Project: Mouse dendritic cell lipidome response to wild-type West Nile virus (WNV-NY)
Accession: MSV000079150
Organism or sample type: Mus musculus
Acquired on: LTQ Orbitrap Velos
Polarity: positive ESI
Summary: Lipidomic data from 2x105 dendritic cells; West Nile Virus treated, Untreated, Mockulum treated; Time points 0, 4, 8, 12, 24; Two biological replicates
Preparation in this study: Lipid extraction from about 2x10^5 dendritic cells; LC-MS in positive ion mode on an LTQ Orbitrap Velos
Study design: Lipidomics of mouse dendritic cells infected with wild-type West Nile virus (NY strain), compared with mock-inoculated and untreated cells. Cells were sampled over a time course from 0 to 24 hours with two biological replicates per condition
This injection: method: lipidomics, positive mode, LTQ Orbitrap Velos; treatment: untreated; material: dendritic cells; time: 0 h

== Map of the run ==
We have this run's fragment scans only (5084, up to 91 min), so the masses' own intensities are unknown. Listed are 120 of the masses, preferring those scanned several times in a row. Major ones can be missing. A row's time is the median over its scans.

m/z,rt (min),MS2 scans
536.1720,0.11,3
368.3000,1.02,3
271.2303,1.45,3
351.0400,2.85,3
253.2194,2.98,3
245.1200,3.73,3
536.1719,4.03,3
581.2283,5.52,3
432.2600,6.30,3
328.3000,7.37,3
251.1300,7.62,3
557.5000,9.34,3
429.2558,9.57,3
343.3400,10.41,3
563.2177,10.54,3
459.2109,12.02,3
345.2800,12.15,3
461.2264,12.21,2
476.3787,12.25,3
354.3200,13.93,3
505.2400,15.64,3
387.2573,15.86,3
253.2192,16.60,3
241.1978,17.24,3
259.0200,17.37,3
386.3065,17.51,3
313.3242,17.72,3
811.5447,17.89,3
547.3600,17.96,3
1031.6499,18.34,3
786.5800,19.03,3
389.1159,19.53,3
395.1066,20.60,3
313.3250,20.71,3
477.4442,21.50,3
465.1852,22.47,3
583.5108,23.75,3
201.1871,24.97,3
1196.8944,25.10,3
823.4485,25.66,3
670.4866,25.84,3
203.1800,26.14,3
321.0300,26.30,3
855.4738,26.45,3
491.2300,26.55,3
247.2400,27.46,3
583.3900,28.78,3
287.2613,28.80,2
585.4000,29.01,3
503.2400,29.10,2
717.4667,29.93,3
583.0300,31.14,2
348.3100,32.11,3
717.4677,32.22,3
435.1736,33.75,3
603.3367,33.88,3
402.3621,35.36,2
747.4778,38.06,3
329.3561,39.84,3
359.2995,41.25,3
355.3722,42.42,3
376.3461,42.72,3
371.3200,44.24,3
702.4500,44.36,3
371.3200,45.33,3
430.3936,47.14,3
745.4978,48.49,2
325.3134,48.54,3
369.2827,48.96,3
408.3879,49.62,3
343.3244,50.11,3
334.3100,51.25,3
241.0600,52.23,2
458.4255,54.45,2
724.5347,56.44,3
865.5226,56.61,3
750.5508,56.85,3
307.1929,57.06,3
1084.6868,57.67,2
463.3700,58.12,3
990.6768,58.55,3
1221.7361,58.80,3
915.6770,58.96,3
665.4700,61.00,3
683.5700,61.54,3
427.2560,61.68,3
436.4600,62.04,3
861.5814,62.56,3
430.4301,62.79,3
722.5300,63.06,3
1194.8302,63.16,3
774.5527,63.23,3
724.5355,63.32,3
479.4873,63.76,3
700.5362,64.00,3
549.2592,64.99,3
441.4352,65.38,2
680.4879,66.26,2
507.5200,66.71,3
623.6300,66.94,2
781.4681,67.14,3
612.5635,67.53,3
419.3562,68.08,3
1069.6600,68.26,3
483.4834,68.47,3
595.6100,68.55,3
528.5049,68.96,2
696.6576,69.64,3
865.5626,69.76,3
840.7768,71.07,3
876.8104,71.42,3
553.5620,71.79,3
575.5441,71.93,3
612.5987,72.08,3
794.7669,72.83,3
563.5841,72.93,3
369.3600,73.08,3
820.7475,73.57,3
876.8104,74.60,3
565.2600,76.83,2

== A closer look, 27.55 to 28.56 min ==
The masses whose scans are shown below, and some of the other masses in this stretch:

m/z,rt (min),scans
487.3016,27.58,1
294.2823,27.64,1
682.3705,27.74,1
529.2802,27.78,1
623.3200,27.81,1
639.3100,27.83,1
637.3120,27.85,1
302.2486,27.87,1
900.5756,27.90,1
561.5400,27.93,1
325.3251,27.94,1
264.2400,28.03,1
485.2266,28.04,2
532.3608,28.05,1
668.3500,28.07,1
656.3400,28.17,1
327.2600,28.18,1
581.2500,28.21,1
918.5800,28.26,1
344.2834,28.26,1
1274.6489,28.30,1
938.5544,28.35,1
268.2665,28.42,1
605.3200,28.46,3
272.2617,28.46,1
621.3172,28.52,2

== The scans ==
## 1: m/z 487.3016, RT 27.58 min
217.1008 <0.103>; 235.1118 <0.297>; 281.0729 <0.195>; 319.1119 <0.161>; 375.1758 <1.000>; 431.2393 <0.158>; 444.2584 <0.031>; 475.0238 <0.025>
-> Best ion formula, uncertain: C29H44O4P+. The call may need more than this one scan.
Chance of each structure for C29H43O4P [M+H]+: 0.24 CC(C)(C)c1cc2c(c(C(C)(C)C)c1)OP(=O)(O)Oc1c(cc(C(C)(C)C)cc1C(C)(C)C)C2; 0.03 CC(C)(C)c1ccc2c(C(C)(C)C)c1Cc1c(C(C)(C)C)ccc(c1C(C)(C)C)OP(=O)(O)O2; 0.73 something else
Peaks: 217.1008 C10H18O3P+; 319.1119 C17H20O4P+; 375.1758 C21H28O4P+; 431.2393 C25H36O4P+ (loss of C4H8)

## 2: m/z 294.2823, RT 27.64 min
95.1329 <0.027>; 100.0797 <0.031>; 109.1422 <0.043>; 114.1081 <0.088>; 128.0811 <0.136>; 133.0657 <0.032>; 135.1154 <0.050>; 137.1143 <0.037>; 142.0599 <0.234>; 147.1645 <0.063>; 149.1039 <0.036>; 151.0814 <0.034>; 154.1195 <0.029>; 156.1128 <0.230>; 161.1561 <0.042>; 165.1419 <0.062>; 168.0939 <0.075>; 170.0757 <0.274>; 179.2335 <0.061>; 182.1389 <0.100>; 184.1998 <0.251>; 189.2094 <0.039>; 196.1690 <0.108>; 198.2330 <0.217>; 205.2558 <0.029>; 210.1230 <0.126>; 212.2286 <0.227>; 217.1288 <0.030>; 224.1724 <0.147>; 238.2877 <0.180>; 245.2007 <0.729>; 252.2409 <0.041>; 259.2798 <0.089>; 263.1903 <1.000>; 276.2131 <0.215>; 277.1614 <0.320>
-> Best ion formula, uncertain: C19H36NO+. This scan alone may not settle the call. Much of the strong signal is not assigned to this ion.

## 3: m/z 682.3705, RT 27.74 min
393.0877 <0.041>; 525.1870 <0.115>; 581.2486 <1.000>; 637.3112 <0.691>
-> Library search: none. Ranked ion formulas (unconfirmed): C31H56NO15+, score 0.19. Neutral losses: C2H7N to 637.3112.

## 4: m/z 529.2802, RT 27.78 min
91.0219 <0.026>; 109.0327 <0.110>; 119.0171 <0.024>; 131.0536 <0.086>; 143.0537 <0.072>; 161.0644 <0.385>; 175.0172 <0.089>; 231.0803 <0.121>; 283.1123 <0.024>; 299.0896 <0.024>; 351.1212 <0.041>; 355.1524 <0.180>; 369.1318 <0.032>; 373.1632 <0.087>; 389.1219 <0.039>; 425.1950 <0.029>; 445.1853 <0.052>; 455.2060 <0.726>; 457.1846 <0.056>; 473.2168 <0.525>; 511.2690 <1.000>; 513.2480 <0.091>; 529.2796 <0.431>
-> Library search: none. Ranked ion formulas (unconfirmed): C26H45N2O5S2+, score 0.09. Neutral losses: H2O to 511.2690, C4H8 to 473.2168.

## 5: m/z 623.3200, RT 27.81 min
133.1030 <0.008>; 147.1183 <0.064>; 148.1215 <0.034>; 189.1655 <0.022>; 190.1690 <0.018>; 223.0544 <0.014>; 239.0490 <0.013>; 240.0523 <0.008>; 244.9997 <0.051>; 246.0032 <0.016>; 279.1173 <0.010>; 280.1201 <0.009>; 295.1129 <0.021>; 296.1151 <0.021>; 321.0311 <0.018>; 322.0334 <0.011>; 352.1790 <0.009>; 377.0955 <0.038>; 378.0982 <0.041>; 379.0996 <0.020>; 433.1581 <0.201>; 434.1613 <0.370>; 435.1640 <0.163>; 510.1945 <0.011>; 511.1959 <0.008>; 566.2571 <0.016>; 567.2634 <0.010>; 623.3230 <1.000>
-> Best ion formula, uncertain: C33H51O7P2+. The selected precursor is its M+2 isotope peak.

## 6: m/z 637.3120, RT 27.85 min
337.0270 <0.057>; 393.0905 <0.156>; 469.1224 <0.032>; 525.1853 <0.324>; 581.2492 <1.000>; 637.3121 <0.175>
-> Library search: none. Ranked ion formulas (unconfirmed): C29H49O15+, score 0.41. Neutral losses: C4H8 to 581.2492.

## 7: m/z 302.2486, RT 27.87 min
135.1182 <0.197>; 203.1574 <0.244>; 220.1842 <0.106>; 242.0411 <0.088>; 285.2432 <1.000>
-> Tentatively the lipid FA 18:2 amide (C18H33NO, [M+Na]+). Another ion of the same compound would help confirm this.
Peaks: 135.1182 C10H15+

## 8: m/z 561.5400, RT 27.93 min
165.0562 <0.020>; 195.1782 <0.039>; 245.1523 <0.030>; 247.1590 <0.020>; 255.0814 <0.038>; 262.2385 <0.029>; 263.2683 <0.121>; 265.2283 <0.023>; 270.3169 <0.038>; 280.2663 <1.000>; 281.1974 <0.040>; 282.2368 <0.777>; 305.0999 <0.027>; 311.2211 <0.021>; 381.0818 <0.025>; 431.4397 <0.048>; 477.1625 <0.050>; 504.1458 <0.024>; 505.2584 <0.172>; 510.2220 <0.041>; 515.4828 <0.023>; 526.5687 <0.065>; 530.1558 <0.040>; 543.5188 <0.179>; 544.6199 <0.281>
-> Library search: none. Ranked ion formulas (unconfirmed): C36H69N2O2+, score 0.30.

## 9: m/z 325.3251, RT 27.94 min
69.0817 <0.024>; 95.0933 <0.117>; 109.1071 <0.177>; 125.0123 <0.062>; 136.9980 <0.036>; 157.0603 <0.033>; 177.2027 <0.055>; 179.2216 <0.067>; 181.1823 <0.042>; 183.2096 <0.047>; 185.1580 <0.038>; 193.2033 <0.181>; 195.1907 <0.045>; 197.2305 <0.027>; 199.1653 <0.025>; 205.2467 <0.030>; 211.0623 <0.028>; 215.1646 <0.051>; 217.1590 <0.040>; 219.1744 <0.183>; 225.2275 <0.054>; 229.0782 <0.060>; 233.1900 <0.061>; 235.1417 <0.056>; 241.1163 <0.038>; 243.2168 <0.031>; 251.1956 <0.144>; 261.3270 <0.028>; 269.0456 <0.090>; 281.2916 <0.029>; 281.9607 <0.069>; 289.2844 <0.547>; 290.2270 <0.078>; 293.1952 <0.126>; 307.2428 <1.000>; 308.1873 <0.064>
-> Best ion formula, uncertain: C20H41N2O+. This scan alone may not settle the call. Much of the strong signal is not assigned to this ion.

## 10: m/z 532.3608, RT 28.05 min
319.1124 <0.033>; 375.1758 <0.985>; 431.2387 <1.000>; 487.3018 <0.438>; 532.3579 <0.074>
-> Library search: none. Ranked ion formulas (unconfirmed): C38H46NO+, score 0.30. Neutral losses: C2H7N to 487.3018.

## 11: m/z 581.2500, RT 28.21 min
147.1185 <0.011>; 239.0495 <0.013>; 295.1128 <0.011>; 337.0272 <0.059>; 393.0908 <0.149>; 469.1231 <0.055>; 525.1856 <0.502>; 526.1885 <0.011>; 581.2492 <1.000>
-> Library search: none. Ranked ion formulas (unconfirmed): C25H41O15+, score 0.42. Neutral losses: C4H8 to 525.1856.

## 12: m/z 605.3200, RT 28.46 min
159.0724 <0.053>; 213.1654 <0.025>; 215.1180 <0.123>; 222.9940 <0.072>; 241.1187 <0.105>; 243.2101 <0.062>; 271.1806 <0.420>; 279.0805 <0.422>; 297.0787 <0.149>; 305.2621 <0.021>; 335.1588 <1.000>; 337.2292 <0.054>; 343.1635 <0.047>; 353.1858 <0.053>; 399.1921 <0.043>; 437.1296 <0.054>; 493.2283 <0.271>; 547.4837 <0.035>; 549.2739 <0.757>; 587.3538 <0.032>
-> The ion is C33H51O6P2+. This scan alone may not settle the call.

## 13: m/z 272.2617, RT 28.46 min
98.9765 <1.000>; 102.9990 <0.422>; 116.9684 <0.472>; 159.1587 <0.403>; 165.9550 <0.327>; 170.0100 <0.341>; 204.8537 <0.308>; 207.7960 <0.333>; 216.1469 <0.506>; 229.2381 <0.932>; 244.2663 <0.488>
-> Best ion formula, uncertain: C16H34NO2+.

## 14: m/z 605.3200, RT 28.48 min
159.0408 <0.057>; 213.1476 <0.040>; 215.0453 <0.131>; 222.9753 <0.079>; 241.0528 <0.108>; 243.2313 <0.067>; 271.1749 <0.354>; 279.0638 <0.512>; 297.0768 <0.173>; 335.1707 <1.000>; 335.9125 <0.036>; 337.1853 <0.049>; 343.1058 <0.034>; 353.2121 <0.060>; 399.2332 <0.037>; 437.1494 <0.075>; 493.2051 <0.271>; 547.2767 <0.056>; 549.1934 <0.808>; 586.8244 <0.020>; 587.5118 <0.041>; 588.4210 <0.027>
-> The ion is C33H51O6P2+. This scan alone may not settle the call.

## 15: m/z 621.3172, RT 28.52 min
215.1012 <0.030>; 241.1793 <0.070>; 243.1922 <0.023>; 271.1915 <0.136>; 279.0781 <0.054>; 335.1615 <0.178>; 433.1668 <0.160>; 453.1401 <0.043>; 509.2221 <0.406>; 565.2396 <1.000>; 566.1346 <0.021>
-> The ion is C33H51O7P2+. This scan alone may not settle the call.

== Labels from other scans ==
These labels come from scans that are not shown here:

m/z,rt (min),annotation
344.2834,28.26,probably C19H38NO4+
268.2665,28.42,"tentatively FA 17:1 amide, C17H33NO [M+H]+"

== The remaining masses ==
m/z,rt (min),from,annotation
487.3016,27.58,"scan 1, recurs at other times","tentatively C29H44O4P+ (perhaps background, or a peak's tail)"
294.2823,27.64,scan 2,tentatively C19H36NO+ (the spectrum may be mixed)
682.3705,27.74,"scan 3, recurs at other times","unlabelled (perhaps background, or a peak's tail)"
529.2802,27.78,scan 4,unlabelled
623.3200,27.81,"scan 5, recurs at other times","perhaps an isotope peak of C33H51O7P2+ (perhaps background, or a peak's tail)"
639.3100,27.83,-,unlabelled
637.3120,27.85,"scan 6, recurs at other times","unlabelled (perhaps background, or a peak's tail)"
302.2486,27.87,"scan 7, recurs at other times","tentatively FA 18:2 amide, C18H33NO [M+Na]+ (perhaps background, or a peak's tail)"
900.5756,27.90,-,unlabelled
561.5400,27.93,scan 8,unlabelled
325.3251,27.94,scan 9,tentatively C20H41N2O+ (the spectrum may be mixed)
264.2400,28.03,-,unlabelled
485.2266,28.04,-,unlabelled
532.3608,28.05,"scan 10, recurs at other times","unlabelled (perhaps background, or a peak's tail)"
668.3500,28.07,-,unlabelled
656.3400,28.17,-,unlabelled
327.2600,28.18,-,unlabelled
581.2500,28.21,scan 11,unlabelled
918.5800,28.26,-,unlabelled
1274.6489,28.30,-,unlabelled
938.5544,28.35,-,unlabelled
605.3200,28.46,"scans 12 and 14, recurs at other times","probably C33H51O6P2+ (perhaps background, or a peak's tail)"
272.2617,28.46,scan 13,tentatively C16H34NO2+
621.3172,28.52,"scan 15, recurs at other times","probably C33H51O7P2+ (perhaps background, or a peak's tail)"